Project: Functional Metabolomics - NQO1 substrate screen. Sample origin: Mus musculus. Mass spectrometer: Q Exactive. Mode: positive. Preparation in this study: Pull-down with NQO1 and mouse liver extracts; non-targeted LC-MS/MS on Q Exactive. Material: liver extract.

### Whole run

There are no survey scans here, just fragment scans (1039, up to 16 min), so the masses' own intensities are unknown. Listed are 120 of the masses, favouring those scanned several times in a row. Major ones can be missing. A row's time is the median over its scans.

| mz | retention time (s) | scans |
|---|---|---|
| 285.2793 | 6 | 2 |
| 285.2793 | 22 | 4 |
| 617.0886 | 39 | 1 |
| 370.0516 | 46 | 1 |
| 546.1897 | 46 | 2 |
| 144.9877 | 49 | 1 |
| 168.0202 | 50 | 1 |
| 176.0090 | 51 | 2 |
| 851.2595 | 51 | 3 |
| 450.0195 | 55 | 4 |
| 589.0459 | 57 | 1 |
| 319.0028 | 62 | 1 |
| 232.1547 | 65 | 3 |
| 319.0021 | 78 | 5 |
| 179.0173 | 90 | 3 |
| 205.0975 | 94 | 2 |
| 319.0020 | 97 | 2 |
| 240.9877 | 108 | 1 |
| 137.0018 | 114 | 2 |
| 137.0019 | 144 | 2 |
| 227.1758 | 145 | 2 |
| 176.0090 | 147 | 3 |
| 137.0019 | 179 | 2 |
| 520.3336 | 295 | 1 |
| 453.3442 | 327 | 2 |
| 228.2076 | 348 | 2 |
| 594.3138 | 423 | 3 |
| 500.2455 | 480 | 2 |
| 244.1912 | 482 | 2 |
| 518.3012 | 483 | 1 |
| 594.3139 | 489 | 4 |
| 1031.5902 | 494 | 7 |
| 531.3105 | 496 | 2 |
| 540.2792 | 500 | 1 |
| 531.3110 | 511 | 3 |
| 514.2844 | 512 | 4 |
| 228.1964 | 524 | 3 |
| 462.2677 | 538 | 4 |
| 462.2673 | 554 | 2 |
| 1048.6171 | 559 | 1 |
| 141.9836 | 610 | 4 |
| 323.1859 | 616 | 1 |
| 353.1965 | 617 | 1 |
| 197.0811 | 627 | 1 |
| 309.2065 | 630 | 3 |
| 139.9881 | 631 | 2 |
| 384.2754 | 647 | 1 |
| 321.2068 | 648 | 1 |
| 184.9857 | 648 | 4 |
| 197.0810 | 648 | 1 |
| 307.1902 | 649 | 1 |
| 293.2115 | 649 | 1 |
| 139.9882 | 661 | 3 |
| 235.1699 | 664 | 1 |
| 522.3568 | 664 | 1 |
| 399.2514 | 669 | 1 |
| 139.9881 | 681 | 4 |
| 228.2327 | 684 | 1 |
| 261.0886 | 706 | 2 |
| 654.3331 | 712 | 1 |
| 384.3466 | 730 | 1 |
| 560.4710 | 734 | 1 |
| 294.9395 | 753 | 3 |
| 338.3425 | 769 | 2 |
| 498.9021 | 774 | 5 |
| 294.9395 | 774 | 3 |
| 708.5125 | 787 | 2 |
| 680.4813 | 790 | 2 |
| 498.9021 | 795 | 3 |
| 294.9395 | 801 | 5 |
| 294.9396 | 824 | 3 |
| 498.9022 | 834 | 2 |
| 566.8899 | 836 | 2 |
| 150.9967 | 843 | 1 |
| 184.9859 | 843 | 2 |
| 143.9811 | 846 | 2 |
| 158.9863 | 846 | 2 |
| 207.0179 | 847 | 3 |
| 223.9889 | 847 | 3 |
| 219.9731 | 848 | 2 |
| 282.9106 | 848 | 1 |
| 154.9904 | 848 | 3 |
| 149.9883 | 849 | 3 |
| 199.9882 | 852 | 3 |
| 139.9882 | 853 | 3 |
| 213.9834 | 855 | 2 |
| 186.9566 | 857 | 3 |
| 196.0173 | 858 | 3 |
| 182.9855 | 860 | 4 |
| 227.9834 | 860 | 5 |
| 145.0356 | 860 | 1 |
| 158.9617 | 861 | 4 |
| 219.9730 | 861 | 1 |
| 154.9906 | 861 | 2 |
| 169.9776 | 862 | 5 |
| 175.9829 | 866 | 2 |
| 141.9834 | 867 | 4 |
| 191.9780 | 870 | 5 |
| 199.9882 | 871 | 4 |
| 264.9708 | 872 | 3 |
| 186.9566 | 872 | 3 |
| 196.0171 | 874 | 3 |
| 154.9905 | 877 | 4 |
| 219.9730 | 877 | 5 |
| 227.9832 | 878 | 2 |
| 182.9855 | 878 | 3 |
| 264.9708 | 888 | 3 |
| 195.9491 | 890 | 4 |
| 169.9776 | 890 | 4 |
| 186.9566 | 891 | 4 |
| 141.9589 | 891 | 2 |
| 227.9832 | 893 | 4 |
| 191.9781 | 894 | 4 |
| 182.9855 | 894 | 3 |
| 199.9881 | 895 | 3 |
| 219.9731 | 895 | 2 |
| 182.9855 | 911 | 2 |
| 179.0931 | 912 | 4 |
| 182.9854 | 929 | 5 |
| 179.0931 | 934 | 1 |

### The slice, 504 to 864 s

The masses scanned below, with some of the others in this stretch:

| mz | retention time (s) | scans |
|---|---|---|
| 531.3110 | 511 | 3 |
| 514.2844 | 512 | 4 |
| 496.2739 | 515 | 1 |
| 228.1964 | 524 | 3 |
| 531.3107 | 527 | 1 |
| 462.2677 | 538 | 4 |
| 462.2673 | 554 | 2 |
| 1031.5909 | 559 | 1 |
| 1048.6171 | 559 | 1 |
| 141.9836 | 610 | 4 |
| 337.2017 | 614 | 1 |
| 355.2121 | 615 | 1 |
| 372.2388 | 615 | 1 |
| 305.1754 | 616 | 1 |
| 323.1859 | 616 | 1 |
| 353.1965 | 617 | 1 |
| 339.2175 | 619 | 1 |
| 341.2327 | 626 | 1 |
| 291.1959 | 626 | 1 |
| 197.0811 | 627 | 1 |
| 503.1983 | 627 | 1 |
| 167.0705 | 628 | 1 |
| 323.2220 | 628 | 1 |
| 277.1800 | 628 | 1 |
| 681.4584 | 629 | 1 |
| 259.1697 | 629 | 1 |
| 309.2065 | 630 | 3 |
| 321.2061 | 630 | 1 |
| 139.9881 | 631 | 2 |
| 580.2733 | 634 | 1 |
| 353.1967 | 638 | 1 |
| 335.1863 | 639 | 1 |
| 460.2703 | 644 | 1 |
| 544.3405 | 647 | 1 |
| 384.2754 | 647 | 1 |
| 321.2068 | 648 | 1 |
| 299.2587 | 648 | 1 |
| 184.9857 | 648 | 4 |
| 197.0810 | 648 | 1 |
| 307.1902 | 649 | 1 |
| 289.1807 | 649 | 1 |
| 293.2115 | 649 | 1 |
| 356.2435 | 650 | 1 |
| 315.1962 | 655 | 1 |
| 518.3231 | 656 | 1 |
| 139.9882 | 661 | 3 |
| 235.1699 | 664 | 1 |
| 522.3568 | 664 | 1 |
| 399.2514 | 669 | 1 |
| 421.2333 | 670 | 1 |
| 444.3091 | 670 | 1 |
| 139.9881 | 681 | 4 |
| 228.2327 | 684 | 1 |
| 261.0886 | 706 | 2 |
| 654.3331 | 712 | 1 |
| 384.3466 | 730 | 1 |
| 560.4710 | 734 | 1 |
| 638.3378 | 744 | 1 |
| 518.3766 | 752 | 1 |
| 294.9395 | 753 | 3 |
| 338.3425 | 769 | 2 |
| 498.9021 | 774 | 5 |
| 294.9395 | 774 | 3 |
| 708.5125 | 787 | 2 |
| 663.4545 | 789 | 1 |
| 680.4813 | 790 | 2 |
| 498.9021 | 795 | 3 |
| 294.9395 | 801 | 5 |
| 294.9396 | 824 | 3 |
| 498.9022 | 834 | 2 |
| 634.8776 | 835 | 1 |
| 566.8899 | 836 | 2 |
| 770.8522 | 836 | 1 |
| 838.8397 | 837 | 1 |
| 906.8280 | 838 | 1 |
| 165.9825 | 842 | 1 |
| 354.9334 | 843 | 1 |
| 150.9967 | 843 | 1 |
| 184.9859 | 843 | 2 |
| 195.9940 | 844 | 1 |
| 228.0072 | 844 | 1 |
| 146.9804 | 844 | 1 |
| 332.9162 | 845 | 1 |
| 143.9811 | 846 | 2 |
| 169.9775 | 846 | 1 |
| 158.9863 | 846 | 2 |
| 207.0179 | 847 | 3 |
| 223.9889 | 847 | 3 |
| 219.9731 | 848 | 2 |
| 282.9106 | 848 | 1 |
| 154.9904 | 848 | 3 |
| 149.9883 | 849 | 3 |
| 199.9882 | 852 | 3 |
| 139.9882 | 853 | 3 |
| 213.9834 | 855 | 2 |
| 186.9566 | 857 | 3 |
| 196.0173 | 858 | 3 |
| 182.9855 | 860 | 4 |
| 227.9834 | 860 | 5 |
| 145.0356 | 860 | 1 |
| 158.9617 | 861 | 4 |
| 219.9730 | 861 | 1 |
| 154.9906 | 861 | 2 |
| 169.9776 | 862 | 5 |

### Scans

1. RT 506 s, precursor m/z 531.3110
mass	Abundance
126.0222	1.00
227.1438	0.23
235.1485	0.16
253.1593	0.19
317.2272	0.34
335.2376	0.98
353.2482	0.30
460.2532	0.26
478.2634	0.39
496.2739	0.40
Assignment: Tentative composition C26H47N2O7S+. Class: Steroids and steroid derivatives.
Chance of each structure for C26H43NO7S [M+NH4]+:
CC(CCC(=O)NCCS(=O)(=O)O)C1CCC2C3C(=O)C(O)C4CC(O)CCC4(C)C3CCC12C (in silico) 0.14
not listed 0.86
Assigned peaks:
126.0222 C2H8NO3S+
227.1438 C16H19O+
460.2532 C26H38NO4S+
478.2634 C26H40NO5S+ loss of 2 H2O + NH3
496.2739 C26H42NO6S+ loss of H2O + NH3

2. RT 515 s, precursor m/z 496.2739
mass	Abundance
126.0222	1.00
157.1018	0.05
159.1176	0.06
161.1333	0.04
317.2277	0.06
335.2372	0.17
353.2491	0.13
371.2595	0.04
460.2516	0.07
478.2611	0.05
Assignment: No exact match. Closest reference: taurohyocholic acid, CC(CCC(=O)NCCS(=O)(=O)O)C1CCC2C3C(O)C(O)C4CC(O)CCC4(C)C3CCC12C ([M+H-H2O]+ 498.2884), shifted by -2.0157 (-H2). 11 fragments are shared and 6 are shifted. That gives C26H42NO6S+. The scaffold is a hypothesis.
Assigned peaks:
126.0222 C2H8NO3S+
157.1018 C12H13+
159.1176 C12H15+
161.1333 C12H17+
317.2277 C24H29+
335.2372 C24H31O+
353.2491 C24H33O2+
460.2516 C26H38NO4S+ loss of 2 H2O
478.2611 C26H40NO5S+ loss of H2O

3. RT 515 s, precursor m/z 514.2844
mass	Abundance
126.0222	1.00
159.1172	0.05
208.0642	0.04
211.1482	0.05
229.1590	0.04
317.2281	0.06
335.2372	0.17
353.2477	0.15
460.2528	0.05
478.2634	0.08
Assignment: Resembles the [M+H-H2O]+ spectrum of taurohyocholic acid (CC(CCC(=O)NCCS(=O)(=O)O)C1CCC2C3C(O)C(O)C4CC(O)CCC4(C)C3CCC12C, m/z 498.2884); the precursor differs by +O. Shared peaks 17, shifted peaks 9. Ion formula C26H44NO7S+. Likely change: an extra oxygen (hydroxylated or oxidized form). The link is tentative.
Assigned peaks:
126.0222 C2H8NO3S+
159.1172 C12H15+
208.0642 C7H14NO4S+
211.1482 C16H19+
229.1590 C16H21O+
335.2372 C24H31O+
353.2477 C24H33O2+
478.2634 C26H40NO5S+ loss of 2 H2O

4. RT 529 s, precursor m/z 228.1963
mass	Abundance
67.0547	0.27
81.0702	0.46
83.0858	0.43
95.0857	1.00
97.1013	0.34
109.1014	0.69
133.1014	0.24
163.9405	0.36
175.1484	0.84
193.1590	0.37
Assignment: Composition C13H26NO2+; not identified further. Class: Fatty Acyls.
Assigned peaks:
67.0547 C5H7+ loss of C8H19NO2
81.0702 C6H9+ loss of C7H17NO2
83.0858 C6H11+ loss of C7H15NO2
95.0857 C7H11+ loss of C6H15NO2
97.1013 C7H13+ loss of C6H13NO2
109.1014 C8H13+ loss of C5H13NO2
133.1014 C10H13+
175.1484 C13H19+ loss of 2 H2O + NH3
193.1590 C13H21O+ loss of H2O + NH3

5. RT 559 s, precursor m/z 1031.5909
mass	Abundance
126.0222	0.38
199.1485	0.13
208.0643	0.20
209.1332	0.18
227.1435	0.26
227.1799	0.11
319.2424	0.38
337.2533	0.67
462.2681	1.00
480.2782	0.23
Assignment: Composition C52H91N2O14S2+; not identified further. Class: Steroids and steroid derivatives.
Assigned peaks:
126.0222 C2H8NO3S+
199.1485 C15H19+
208.0643 C7H14NO4S+
209.1332 C16H17+
227.1435 C16H19O+
227.1799 C17H23+
462.2681 C26H40NO4S+
480.2782 C26H42NO5S+

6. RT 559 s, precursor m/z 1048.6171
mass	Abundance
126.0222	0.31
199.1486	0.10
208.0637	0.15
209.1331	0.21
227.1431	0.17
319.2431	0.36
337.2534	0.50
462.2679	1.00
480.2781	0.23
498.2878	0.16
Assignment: Composition C52H94N3O14S2+; not identified further. Another ion of the same compound would help confirm this.
Assigned peaks:
126.0222 C2H8NO3S+
199.1486 C15H19+
208.0637 C7H14NO4S+
227.1431 C16H19O+
480.2781 C26H42NO5S+

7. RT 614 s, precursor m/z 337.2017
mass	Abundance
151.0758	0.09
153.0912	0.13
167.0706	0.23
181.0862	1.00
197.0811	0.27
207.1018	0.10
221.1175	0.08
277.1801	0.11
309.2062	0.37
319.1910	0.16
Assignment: Composition C19H29O5+; not identified further.
Assigned peaks:
151.0758 C9H11O2+ loss of C10H18O3
153.0912 C9H13O2+ loss of C10H16O3
167.0706 C9H11O3+ loss of C10H18O2
181.0862 C10H13O3+ loss of C9H16O2
197.0811 C10H13O4+ loss of C9H16O
207.1018 C12H15O3+ loss of C7H14O2
221.1175 C13H17O3+ loss of C6H12O2
277.1801 C17H25O3+ loss of C2H4O2
309.2062 C18H29O4+ loss of CO
319.1910 C19H27O4+ loss of H2O

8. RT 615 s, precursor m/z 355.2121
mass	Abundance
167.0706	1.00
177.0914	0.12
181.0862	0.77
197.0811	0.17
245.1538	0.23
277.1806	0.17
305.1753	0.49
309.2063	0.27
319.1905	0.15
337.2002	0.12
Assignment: Composition C19H31O6+; not identified further.
Assigned peaks:
167.0706 C9H11O3+ loss of C10H20O3
177.0914 C11H13O2+ loss of C8H18O4
181.0862 C10H13O3+ loss of C9H18O3
197.0811 C10H13O4+ loss of C9H18O2
245.1538 C16H21O2+
277.1806 C17H25O3+ loss of C2H6O3
305.1753 C18H25O4+
309.2063 C18H29O4+ loss of CH2O2
319.1905 C19H27O4+ loss of 2 H2O
337.2002 C19H29O5+ loss of H2O

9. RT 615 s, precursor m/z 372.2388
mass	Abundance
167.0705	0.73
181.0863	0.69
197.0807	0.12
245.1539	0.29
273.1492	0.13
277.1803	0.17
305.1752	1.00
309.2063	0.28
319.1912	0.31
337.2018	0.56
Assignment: Likely formula C19H30O6 ([M+NH4]+, ion C19H34NO6+).
Chance of each structure for C19H30O6 [M+NH4]+:
COc1c(O)c(C)c(CCCCCCCCCC(=O)O)c(O)c1OC (in silico) 0.11
not listed 0.89
Assigned peaks:
167.0705 C9H11O3+
181.0863 C10H13O3+ loss of C9H21NO3
197.0807 C10H13O4+ loss of C9H21NO2
245.1539 C16H21O2+
273.1492 C17H21O3+
277.1803 C17H25O3+
305.1752 C18H25O4+
309.2063 C18H29O4+ loss of CH5NO2
319.1912 C19H27O4+ loss of 2 H2O + NH3
337.2018 C19H29O5+ loss of H2O + NH3

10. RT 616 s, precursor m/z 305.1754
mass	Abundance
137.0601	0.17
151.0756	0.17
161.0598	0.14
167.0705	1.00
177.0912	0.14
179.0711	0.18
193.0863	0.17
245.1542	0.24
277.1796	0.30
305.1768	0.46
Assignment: Composition C18H25O4+; not identified further.
Assigned peaks:
137.0601 C8H9O2+ loss of C10H16O2
151.0756 C9H11O2+ loss of C9H14O2
161.0598 C10H9O2+ loss of C8H16O2
167.0705 C9H11O3+ loss of C9H14O
177.0912 C11H13O2+ loss of C7H12O2
179.0711 C10H11O3+ loss of C8H14O
193.0863 C11H13O3+ loss of C7H12O
245.1542 C16H21O2+ loss of C2H4O2
277.1796 C17H25O3+ loss of CO
305.1768 precursor

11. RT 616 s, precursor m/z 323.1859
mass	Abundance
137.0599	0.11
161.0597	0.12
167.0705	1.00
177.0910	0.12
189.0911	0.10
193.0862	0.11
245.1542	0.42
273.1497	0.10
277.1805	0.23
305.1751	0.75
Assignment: Composition C18H27O5+; not identified further.
Assigned peaks:
137.0599 C8H9O2+ loss of C10H18O3
161.0597 C10H9O2+ loss of C8H18O3
167.0705 C9H11O3+ loss of C9H16O2
177.0910 C11H13O2+ loss of C7H14O3
189.0911 C12H13O2+ loss of C6H14O3
193.0862 C11H13O3+ loss of C7H14O2
245.1542 C16H21O2+ loss of C2H6O3
273.1497 C17H21O3+
277.1805 C17H25O3+ loss of CH2O2
305.1751 C18H25O4+ loss of H2O

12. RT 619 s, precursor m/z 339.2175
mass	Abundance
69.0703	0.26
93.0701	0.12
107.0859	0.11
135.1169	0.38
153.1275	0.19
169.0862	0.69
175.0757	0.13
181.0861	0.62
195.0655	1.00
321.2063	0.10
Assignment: Composition C19H31O5+; not identified further.
Assigned peaks:
69.0703 C5H9+
93.0701 C7H9+
107.0859 C8H11+
135.1169 C10H15+
153.1275 C10H17O+ loss of C9H14O4
169.0862 C9H13O3+ loss of C10H18O2
175.0757 C11H11O2+
181.0861 C10H13O3+ loss of C9H18O2
195.0655 C10H11O4+ loss of C9H20O
321.2063 C19H29O4+ loss of H2O

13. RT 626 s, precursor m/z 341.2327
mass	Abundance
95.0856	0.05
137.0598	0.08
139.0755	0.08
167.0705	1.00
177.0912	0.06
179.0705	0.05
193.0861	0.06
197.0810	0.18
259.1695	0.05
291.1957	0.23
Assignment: Likely formula C19H32O5 ([M+H]+, ion C19H33O5+).
Chance of each structure for C19H32O5 [M+H]+:
COc1c(O)c(C)c(CCCCCCCCCCO)c(O)c1OC 0.23
COC1C(=O)C(C)=CC(=O)C1(CCCCCCCCCCO)OC 0.06
COc1cc(O)c(OC)c(CCCCCCCCCCCO)c1O (in silico) 0.04
not listed 0.67
Assigned peaks:
95.0856 C7H11+
137.0598 C8H9O2+
139.0755 C8H11O2+
167.0705 C9H11O3+ loss of C10H22O2
177.0912 C11H13O2+
179.0705 C10H11O3+
197.0810 C10H13O4+ loss of C9H20O
259.1695 C17H23O2+
291.1957 C18H27O3+

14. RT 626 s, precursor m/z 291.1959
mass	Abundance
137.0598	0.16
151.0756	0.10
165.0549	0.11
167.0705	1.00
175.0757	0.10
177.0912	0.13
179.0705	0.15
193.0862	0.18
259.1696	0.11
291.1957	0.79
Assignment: Composition C18H27O3+; not identified further.
Assigned peaks:
137.0598 C8H9O2+ loss of C10H18O
151.0756 C9H11O2+ loss of C9H16O
165.0549 C9H9O3+ loss of C9H18
167.0705 C9H11O3+ loss of C9H16
175.0757 C11H11O2+ loss of C7H16O
177.0912 C11H13O2+ loss of C7H14O
179.0705 C10H11O3+ loss of C8H16
193.0862 C11H13O3+ loss of C7H14
259.1696 C17H23O2+ loss of CH4O
291.1957 precursor

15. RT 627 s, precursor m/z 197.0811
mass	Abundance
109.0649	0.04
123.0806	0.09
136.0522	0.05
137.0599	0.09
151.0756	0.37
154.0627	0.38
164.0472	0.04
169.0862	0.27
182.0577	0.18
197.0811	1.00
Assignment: Composition C10H13O4+; not identified further.
Assigned peaks:
109.0649 C7H9O+ loss of C3H4O3
123.0806 C8H11O+ loss of C2H2O3
136.0522 C8H8O2+•
137.0599 C8H9O2+ loss of C2H4O2
151.0756 C9H11O2+ loss of CH2O2
154.0627 C8H10O3+•
169.0862 C9H13O3+ loss of CO
182.0577 C9H10O4+•
197.0811 precursor

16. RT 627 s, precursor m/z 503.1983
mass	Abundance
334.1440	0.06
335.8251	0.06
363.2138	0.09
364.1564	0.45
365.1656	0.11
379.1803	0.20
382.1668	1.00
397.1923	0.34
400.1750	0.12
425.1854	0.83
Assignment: Ranked ion formulas (unconfirmed): C27H32N2NaO4S+ 0.19. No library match.

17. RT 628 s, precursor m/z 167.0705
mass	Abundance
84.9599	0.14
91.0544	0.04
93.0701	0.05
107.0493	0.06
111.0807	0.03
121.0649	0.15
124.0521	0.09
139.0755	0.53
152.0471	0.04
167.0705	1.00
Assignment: Composition C9H11O3+; not identified further.
Assigned peaks:
91.0544 C7H7+ loss of C2H4O3
93.0701 C7H9+ loss of C2H2O3
107.0493 C7H7O+ loss of C2H4O2
111.0807 C7H11O+ loss of C2O2
121.0649 C8H9O+ loss of CH2O2
124.0521 C7H8O2+•
139.0755 C8H11O2+ loss of CO
167.0705 precursor

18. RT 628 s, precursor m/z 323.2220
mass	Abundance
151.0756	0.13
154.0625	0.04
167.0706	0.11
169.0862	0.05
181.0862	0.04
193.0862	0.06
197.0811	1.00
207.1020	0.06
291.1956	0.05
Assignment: decylubiquinone, CCCCCCCCCCC1=C(C)C(=O)C(OC)=C(OC)C1=O or a close isomer (C19H30O4, [M+H]+). Class: Prenol lipids.
Assigned peaks:
151.0756 C9H11O2+ loss of C10H20O2
167.0706 C9H11O3+ loss of C10H20O
169.0862 C9H13O3+ loss of C10H18O
193.0862 C11H13O3+ loss of C8H18O
197.0811 C10H13O4+ loss of C9H18
207.1020 C12H15O3+ loss of C7H16O
291.1956 C18H27O3+ loss of CH4O

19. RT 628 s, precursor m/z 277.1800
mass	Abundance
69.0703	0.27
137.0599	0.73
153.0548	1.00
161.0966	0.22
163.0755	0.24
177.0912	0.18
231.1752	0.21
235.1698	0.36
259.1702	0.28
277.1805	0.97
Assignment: Composition C17H25O3+; not identified further.
Assigned peaks:
69.0703 C5H9+
137.0599 C8H9O2+ loss of C9H16O
153.0548 C8H9O3+ loss of C9H16
161.0966 C11H13O+ loss of C6H12O2
163.0755 C10H11O2+ loss of C7H14O
177.0912 C11H13O2+ loss of C6H12O
231.1752 C16H23O+ loss of CH2O2
235.1698 C15H23O2+ loss of C2H2O
259.1702 C17H23O2+ loss of H2O
277.1805 precursor

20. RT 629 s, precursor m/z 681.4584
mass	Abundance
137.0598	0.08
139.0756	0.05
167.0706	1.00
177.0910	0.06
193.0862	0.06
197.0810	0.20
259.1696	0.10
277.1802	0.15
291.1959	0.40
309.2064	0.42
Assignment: Elutes with scan 13, and the two masses fit one molecule, C19H32O5, as [M+H]+ there and [2M+H]+ here. So this ion is probably C38H65O10+.
Chance of each structure for C19H32O5 [2M+H]+:
COc1c(O)c(C)c(CCCCCCCCCCO)c(O)c1OC 0.23
COC1C(=O)C(C)=CC(=O)C1(CCCCCCCCCCO)OC 0.08
COC1(OC)CC(=O)C(CCCCCCCCCCO)=C(C)C1=O 0.05
not listed 0.64
Assigned peaks:
137.0598 C8H9O2+
139.0756 C8H11O2+
167.0706 C9H11O3+
177.0910 C11H13O2+
193.0862 C11H13O3+
197.0810 C10H13O4+
259.1696 C17H23O2+
277.1802 C17H25O3+
291.1959 C18H27O3+
309.2064 C18H29O4+

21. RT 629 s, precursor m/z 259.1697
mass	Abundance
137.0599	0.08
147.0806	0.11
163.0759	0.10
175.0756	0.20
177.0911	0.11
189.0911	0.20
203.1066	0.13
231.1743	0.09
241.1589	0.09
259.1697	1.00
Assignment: Composition C17H23O2+; not identified further.
Assigned peaks:
137.0599 C8H9O2+ loss of C9H14
147.0806 C10H11O+ loss of C7H12O
163.0759 C10H11O2+ loss of C7H12
175.0756 C11H11O2+ loss of C6H12
177.0911 C11H13O2+ loss of C6H10
189.0911 C12H13O2+ loss of C5H10
203.1066 C13H15O2+ loss of C4H8
231.1743 C16H23O+ loss of CO
241.1589 C17H21O+ loss of H2O
259.1697 precursor

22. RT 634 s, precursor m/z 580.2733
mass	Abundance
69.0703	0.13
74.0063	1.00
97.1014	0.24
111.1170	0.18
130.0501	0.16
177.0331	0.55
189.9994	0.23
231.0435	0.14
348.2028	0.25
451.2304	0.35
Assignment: Likely formula C25H45N3O8S2 ([M+H]+, ion C25H46N3O8S2+). Class: Carboxylic acids and derivatives.
Chance of each structure for C25H45N3O8S2 [M+H]+:
CCCCCCCCCCCCOC(=O)CCSSCC(NC(=O)CCC(N)C(=O)O)C(=O)NCC(=O)O (in silico) 0.19
not listed 0.81
Assigned peaks:
69.0703 C5H9+
74.0063 C2H4NS+
97.1014 C7H13+
111.1170 C8H15+
130.0501 C5H8NO3+
451.2304 C20H39N2O5S2+ loss of C5H7NO3

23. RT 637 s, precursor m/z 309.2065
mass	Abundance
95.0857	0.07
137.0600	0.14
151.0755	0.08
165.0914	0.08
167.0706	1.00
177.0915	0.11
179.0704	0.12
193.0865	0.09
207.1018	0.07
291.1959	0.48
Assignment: Likely formula C18H28O4 ([M+H]+, ion C18H29O4+).
Assigned peaks:
95.0857 C7H11+
137.0600 C8H9O2+ loss of C10H20O2
151.0755 C9H11O2+ loss of C9H18O2
165.0914 C10H13O2+ loss of C8H16O2
167.0706 C9H11O3+ loss of C9H18O
177.0915 C11H13O2+ loss of C7H16O2
179.0704 C10H11O3+ loss of C8H18O
193.0865 C11H13O3+ loss of C7H16O
207.1018 C12H15O3+ loss of C6H14O
291.1959 C18H27O3+ loss of H2O

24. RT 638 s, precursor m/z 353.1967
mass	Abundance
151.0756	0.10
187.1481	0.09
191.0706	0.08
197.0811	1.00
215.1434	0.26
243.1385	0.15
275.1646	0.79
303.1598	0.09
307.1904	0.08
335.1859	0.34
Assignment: Likely COC1=C(OC)C(=O)C(CCCCCCCCCC(=O)O)=C(C)C1=O (C19H28O6, [M+H]+).
Chance of each structure for C19H28O6 [M+H]+:
COC1=C(OC)C(=O)C(CCCCCCCCCC(=O)O)=C(C)C1=O 0.77
not listed 0.23
Assigned peaks:
151.0756 C9H11O2+
187.1481 C14H19+ loss of C5H10O6
191.0706 C11H11O3+ loss of C8H18O3
197.0811 C10H13O4+ (*CC1=C(C)C(=O)C(OC)=C(OC)C1=O)
215.1434 C15H19O+ loss of C4H10O5
243.1385 C16H19O2+
275.1646 C17H23O3+ loss of C2H6O3
303.1598 C18H23O4+
307.1904 C18H27O4+ loss of CH2O2
335.1859 C19H27O5+ loss of H2O

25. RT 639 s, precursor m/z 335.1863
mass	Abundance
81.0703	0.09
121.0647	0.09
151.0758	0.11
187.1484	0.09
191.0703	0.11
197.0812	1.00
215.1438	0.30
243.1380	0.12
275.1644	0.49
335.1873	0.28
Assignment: Comes out with scan 24, and the two masses fit one molecule, C19H28O6, as [M+H]+ there and [M+H-H2O]+ here. The ion is then C19H27O5+.
Assigned peaks:
81.0703 C6H9+
121.0647 C8H9O+
151.0758 C9H11O2+ loss of C10H16O3
187.1484 C14H19+ loss of C5H8O5
191.0703 C11H11O3+ loss of C8H16O2
197.0812 C10H13O4+ loss of C9H14O
215.1438 C15H19O+ loss of C4H8O4
243.1380 C16H19O2+ loss of C3H8O3
275.1644 C17H23O3+ loss of C2H4O2
335.1873 precursor

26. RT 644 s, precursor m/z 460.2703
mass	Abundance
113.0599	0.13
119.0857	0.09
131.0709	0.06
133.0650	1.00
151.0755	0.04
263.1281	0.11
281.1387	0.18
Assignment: Tentative composition C26H38NO6+.
Assigned peaks:
113.0599 C6H9O2+
119.0857 C9H11+
131.0709 C6H11O3+
133.0650 C9H9O+
151.0755 C9H11O2+
263.1281 C15H19O4+ loss of C11H19NO2
281.1387 C15H21O5+ loss of C11H17NO

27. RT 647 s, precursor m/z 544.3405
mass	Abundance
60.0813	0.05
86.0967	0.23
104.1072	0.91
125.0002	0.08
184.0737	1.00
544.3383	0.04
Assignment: [M+H]+ of LPC 20:4, C28H50NO7P (rule-based lipid annotation). The chain is known only by its carbons and double bonds.
Assigned peaks:
60.0813 C3H10N+
86.0967 C5H12N+
104.1072 C5H14NO+
125.0002 C2H6O4P+
184.0737 C5H15NO4P+
544.3383 precursor

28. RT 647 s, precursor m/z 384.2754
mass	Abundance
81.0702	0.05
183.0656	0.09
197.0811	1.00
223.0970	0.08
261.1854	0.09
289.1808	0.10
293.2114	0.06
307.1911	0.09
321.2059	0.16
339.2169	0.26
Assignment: Composition C21H38NO5+; not identified further.
Chance of each structure for C21H34O5 [M+NH4]+:
CCOCCCCCCCCCCC1=C(C)C(=O)C(OC)=C(OC)C1=O 0.31
COc1c(O)c(C)c(C=CCCCCCCC(C)(C)CO)c(O)c1OC 0.06
not listed 0.63
Assigned peaks:
81.0702 C6H9+
183.0656 C9H11O4+
197.0811 C10H13O4+ loss of C11H25NO
289.1808 C18H25O3+
293.2114 C18H29O3+ loss of C3H9NO2
307.1911 C18H27O4+
321.2059 C19H29O4+
339.2169 C19H31O5+ loss of C2H7N

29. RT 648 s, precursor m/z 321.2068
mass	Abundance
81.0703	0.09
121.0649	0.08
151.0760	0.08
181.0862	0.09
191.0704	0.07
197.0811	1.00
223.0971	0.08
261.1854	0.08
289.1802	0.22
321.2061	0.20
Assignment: Composition C19H29O4+; not identified further.
Assigned peaks:
81.0703 C6H9+
121.0649 C8H9O+
151.0760 C9H11O2+ loss of C10H18O2
181.0862 C10H13O3+ loss of C9H16O
191.0704 C11H11O3+ loss of C8H18O
197.0811 C10H13O4+ loss of C9H16
223.0971 C12H15O4+ loss of C7H14
261.1854 C17H25O2+ loss of C2H4O2
289.1802 C18H25O3+ loss of CH4O
321.2061 precursor

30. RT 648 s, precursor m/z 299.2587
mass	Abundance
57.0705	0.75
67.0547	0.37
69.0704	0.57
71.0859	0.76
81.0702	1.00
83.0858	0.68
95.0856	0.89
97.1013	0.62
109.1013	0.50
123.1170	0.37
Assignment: Likely formula C18H34O3 ([M+H]+, ion C18H35O3+). Class: Fatty Acyls.
Chance of each structure for C18H34O3 [M+H]+:
9-Oxooctadecanoic acid, CCCCCCCCCC(=O)CCCCCCCC(=O)O 0.46
10-Oxooctadecanoic acid, CCCCCCCCC(=O)CCCCCCCCC(=O)O 0.05
FA 18:1+1O, CCCCCCCCC1OC1CCCCCCCC(=O)O 0.04
not listed 0.45
Assigned peaks:
57.0705 C4H9+
67.0547 C5H7+
69.0704 C5H9+
71.0859 C5H11+
81.0702 C6H9+
83.0858 C6H11+
95.0856 C7H11+
97.1013 C7H13+
109.1013 C8H13+ loss of C10H22O3
123.1170 C9H15+ loss of C9H20O3

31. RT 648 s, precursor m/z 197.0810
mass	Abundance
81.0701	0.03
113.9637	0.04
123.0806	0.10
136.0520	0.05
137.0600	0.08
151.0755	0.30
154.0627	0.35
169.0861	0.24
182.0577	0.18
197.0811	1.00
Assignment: Composition C10H13O4+; not identified further.
Assigned peaks:
81.0701 C6H9+ loss of C4H4O4
123.0806 C8H11O+ loss of C2H2O3
136.0520 C8H8O2+•
137.0600 C8H9O2+ loss of C2H4O2
151.0755 C9H11O2+ loss of CH2O2
154.0627 C8H10O3+•
169.0861 C9H13O3+ loss of CO
182.0577 C9H10O4+•
197.0811 precursor

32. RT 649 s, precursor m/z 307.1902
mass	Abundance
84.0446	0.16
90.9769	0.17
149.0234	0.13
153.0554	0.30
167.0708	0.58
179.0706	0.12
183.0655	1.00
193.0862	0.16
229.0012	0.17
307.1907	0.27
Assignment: Composition C18H27O4+; not identified further.
Chance of each structure:
COC1=CC(=O)C(OC)=C(CCCCCCCCCCO)C1=O as [M+H-H2O]+ 0.08
C=CCCCCCCCCC1=C(OC)C(=O)C=C(OC)C1=O as [M+H]+ (in silico) 0.07
COC1=C(OC)C(=O)C(CCCCCCCCCCO)=CC1=O as [M+H-H2O]+ 0.06
COC1=CC(=O)C(=O)C(CCCCCCCCCCO)=C1OC as [M+H-H2O]+ 0.05
not listed 0.74
Assigned peaks:
149.0234 C8H5O3+ loss of C10H22O
153.0554 C8H9O3+ loss of C10H18O
167.0708 C9H11O3+ loss of C9H16O
179.0706 C10H11O3+ loss of C8H16O
183.0655 C9H11O4+ loss of C9H16
193.0862 C11H13O3+ loss of C7H14O
307.1907 precursor

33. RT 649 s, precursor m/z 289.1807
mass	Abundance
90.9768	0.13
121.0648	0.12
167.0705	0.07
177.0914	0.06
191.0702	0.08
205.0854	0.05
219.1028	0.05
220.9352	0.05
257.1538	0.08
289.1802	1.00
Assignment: Tentative composition C18H25O3+.
Assigned peaks:
121.0648 C8H9O+ loss of C10H16O2
167.0705 C9H11O3+ loss of C9H14
177.0914 C11H13O2+ loss of C7H12O
191.0702 C11H11O3+ loss of C7H14
205.0854 C12H13O3+ loss of C6H12
219.1028 C13H15O3+ loss of C5H10
257.1538 C17H21O2+ loss of CH4O
289.1802 precursor

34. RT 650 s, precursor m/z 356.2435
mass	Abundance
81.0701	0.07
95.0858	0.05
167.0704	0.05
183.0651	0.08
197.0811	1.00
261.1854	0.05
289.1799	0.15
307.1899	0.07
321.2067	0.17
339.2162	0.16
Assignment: Composition C19H34NO5+; not identified further.
Assigned peaks:
81.0701 C6H9+
95.0858 C7H11+
167.0704 C9H11O3+ loss of C10H23NO2
183.0651 C9H11O4+ loss of C10H23NO
197.0811 C10H13O4+ loss of C9H21NO
261.1854 C17H25O2+
289.1799 C18H25O3+
307.1899 C18H27O4+
321.2067 C19H29O4+ loss of H2O + NH3
339.2162 C19H31O5+ loss of NH3

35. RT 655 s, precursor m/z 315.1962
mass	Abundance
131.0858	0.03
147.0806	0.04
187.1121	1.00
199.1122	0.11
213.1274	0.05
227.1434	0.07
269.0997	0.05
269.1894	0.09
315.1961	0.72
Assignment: [M+H]+ of 1,4a-dimethyl-9-oxo-7-propan-2-yl-3,4,10,10a-tetrahydro-2H-phenanthrene-1-carboxylic acid (C20H26O3); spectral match. CC(C)c1ccc2c(c1)C(=O)CC1C(C)(C(=O)O)CCCC21C. Belongs to Lipids and lipid-like molecules / Prenol lipids.
Assigned peaks:
131.0858 C10H11+ loss of C10H16O3
147.0806 C10H11O+ loss of C10H16O2
187.1121 C13H15O+ loss of C7H12O2
199.1122 C14H15O+ loss of C6H12O2
213.1274 C15H17O+ loss of C5H10O2
227.1434 C16H19O+ loss of C4H8O2
269.1894 C19H25O+ loss of CH2O2
315.1961 precursor

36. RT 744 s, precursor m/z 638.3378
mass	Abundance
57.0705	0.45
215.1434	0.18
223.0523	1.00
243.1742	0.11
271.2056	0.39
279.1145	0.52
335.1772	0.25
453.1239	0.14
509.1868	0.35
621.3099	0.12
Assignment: [M+NH4]+ of C33H50O7P2; best candidate, uncertain: CC(C)(C)c1ccc(OP2OCC3(CO2)COP(=O)(Oc2ccc(C(C)(C)C)cc2C(C)(C)C)OC3)c(C(C)(C)C)c1.
Chance of each structure for C33H50O7P2 [M+NH4]+:
CC(C)(C)c1ccc(OP2OCC3(CO2)COP(=O)(Oc2ccc(C(C)(C)C)cc2C(C)(C)C)OC3)c(C(C)(C)C)c1 0.53
not listed 0.47
Assigned peaks:
57.0705 C4H9+
215.1434 C15H19O+
223.0523 C11H12O3P+
243.1742 C17H23O+
271.2056 C19H27O+
279.1145 C15H20O3P+
335.1772 C19H28O3P+
453.1239 C21H27O7P2+ loss of C12H27N
509.1868 C25H35O7P2+ loss of C8H19N
621.3099 C33H51O7P2+ loss of NH3

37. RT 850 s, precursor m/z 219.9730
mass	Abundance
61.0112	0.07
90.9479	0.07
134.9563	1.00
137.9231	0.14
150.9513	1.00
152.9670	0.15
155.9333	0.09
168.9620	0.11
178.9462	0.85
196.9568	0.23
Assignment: Likely inorganic or metal-containing ion.

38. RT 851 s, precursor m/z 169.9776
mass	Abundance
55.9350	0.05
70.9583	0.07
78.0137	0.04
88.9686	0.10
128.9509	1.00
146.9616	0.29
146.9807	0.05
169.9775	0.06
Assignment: Likely inorganic or metal-containing ion.

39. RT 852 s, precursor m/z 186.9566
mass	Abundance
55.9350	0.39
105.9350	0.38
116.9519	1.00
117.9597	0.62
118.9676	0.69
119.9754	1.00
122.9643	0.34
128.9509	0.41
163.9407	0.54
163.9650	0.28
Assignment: Likely inorganic or metal-containing ion.

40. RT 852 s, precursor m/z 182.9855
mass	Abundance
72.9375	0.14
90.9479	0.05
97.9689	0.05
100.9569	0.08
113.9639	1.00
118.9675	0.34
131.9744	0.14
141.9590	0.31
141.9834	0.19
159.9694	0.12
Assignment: Probably not a sample metabolite as such: iron adduct ion, FeC5H7N2O2+.

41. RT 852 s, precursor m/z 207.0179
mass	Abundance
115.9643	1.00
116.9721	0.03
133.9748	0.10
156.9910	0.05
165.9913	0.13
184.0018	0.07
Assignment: Likely inorganic or metal-containing ion.

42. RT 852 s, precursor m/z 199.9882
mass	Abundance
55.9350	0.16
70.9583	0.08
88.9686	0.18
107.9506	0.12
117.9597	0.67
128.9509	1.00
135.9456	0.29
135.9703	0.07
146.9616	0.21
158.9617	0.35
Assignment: Likely inorganic or metal-containing ion.

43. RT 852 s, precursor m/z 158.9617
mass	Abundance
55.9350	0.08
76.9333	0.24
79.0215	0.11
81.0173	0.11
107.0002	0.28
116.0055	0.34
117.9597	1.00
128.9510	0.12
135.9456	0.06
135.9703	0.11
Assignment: Likely salt cluster ion. This scan alone may not settle the call.

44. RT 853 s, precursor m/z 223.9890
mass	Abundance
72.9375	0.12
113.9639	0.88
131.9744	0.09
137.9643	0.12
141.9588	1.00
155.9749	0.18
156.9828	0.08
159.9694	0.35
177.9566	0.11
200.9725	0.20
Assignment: Likely inorganic or metal-containing ion.

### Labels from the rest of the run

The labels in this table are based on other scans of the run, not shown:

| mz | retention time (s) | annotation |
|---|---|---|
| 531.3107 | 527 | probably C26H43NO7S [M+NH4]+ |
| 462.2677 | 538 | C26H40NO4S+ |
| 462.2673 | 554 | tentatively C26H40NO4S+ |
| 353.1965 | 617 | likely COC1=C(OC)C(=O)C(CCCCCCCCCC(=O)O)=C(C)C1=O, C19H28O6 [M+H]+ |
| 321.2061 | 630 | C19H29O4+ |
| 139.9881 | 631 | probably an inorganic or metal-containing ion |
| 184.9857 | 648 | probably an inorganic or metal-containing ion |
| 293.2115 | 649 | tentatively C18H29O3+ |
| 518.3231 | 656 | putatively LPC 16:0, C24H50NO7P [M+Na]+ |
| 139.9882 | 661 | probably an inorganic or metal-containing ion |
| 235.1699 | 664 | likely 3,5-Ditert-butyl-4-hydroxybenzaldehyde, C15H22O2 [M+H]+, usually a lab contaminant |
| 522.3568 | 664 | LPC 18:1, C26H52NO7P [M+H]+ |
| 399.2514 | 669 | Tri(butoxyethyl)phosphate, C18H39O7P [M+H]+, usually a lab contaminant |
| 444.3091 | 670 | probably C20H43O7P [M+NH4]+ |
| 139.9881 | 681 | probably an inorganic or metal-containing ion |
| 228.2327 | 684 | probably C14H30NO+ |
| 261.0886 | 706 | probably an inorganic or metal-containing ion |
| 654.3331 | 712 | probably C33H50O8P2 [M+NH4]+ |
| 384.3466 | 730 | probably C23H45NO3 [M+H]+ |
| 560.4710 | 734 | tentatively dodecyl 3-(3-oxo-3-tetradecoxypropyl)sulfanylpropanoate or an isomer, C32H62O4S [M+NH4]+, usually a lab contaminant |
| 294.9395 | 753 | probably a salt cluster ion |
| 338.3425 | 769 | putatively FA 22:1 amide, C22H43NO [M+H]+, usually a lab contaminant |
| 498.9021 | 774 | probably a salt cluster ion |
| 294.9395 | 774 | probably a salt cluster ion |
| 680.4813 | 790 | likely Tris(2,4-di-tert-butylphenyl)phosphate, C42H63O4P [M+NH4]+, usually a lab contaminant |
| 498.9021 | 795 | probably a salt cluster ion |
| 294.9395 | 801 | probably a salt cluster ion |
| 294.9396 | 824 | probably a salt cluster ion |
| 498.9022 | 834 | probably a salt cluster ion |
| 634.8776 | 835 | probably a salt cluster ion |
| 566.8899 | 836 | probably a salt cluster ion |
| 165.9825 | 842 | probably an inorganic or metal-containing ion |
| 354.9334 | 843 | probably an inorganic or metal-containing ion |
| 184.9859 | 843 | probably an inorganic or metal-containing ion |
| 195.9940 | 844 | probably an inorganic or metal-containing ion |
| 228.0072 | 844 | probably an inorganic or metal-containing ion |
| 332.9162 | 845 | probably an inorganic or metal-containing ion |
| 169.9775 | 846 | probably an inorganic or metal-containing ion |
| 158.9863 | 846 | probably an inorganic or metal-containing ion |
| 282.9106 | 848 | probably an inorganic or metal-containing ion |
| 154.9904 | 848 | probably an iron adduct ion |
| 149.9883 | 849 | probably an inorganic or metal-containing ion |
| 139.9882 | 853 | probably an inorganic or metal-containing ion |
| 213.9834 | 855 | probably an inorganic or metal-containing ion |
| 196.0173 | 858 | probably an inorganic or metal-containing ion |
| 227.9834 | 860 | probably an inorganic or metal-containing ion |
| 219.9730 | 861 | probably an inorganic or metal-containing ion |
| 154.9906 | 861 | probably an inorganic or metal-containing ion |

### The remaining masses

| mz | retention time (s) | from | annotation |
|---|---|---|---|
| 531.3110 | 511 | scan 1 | tentatively C26H47N2O7S+ |
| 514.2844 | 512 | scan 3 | C26H44NO7S+ |
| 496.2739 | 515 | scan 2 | C26H42NO6S+ |
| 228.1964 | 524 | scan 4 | C13H26NO2+ |
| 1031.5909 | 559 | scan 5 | C52H91N2O14S2+ |
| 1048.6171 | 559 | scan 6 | probably C52H94N3O14S2+ |
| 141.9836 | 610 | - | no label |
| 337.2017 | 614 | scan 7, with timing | probably [M+H-H2O]+ of the molecule that gives 372.2388 (C19H30O6) |
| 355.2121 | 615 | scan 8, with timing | probably [M+H]+ of the molecule that gives 372.2388 (C19H30O6) |
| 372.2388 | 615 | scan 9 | probably C19H30O6 [M+NH4]+ |
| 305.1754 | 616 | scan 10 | C18H25O4+ |
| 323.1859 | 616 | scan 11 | C18H27O5+ |
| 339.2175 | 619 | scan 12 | C19H31O5+ |
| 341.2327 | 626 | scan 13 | probably C19H32O5 [M+H]+ |
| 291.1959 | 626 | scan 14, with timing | probably [M+H-H2O]+ of the molecule that gives 309.2065 (C18H28O4) |
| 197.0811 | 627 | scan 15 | C10H13O4+ |
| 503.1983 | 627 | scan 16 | no label |
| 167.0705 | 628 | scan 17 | C9H11O3+ |
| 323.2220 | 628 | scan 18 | decylubiquinone or an isomer, C19H30O4 [M+H]+ |
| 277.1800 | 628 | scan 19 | C17H25O3+ |
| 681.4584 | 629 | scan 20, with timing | probably [2M+H]+ of the molecule that gives 341.2327 (C19H32O5) |
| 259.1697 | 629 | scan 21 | C17H23O2+ |
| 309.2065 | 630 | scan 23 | probably C18H28O4 [M+H]+ |
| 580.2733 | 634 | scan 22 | probably C25H45N3O8S2 [M+H]+ |
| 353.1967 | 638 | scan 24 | likely COC1=C(OC)C(=O)C(CCCCCCCCCC(=O)O)=C(C)C1=O, C19H28O6 [M+H]+ |
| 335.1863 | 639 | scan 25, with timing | probably [M+H-H2O]+ of the molecule that gives 353.1967 (likely COC1=C(OC)C(=O)C(CCCCCCCCCC(=O)O)=C(C)C1=O) |
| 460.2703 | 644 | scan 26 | tentatively C26H38NO6+ |
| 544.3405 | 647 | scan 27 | LPC 20:4, C28H50NO7P [M+H]+ |
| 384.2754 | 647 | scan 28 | C21H38NO5+ |
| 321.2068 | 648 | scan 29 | C19H29O4+ |
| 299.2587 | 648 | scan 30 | probably C18H34O3 [M+H]+ |
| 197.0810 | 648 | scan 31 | C10H13O4+ |
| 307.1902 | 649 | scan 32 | C18H27O4+ |
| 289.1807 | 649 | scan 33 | tentatively C18H25O3+ |
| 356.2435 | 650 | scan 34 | C19H34NO5+ |
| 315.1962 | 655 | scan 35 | putatively 1,4a-dimethyl-9-oxo-7-propan-2-yl-3,4,10,10a-tetrahydro-2H-phenanthrene-1-carboxylic acid, C20H26O3 [M+H]+ |
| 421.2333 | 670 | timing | probably [M+Na]+ of the molecule that gives 399.2514 (Tri(butoxyethyl)phosphate), usually a lab contaminant |
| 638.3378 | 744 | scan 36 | tentatively CC(C)(C)c1ccc(OP2OCC3(CO2)COP(=O)(Oc2ccc(C(C)(C)C)cc2C(C)(C)C)OC3)c(C(C)(C)C)c1, C33H50O7P2 [M+NH4]+, usually a lab contaminant |
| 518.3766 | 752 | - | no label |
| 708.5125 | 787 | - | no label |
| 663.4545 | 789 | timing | probably [M+H]+ of the molecule that gives 680.4813 (likely Tris(2,4-di-tert-butylphenyl)phosphate), usually a lab contaminant |
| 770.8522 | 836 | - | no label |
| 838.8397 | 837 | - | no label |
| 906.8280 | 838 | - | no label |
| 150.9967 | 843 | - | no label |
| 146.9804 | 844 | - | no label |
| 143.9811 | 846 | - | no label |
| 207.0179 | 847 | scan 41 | probably an inorganic or metal-containing ion |
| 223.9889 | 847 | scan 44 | probably an inorganic or metal-containing ion |
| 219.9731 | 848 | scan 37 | probably an inorganic or metal-containing ion |
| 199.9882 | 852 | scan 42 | probably an inorganic or metal-containing ion |
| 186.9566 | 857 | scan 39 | probably an inorganic or metal-containing ion |
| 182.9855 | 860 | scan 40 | probably an iron adduct ion |
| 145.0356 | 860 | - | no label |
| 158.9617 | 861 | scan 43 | probably a salt cluster ion |
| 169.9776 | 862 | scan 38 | probably an inorganic or metal-containing ion |

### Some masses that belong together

- At 615 s, 3 masses probably come from one molecule, C19H30O6: 372.2388 [M+NH4]+, 355.2121 [M+H]+ and 337.2017 [M+H-H2O]+.
- At 626 s, 2 masses probably come from one molecule, C19H32O5: 341.2327 [M+H]+ and 681.4584 [2M+H]+.
- At 630 s, 2 masses probably come from one molecule, C18H28O4: 309.2065 [M+H]+ and 291.1959 [M+H-H2O]+.
- At 638 s, 2 masses probably come from one molecule, likely COC1=C(OC)C(=O)C(CCCCCCCCCC(=O)O)=C(C)C1=O (C19H28O6): 353.1967 [M+H]+ and 335.1863 [M+H-H2O]+.
- At 669 s, 2 masses probably come from one molecule, Tri(butoxyethyl)phosphate (C18H39O7P), usually a lab contaminant: 399.2514 [M+H]+ and 421.2333 [M+Na]+.
- At 790 s, 2 masses probably come from one molecule, likely Tris(2,4-di-tert-butylphenyl)phosphate (C42H63O4P), usually a lab contaminant: 680.4813 [M+NH4]+ and 663.4545 [M+H]+.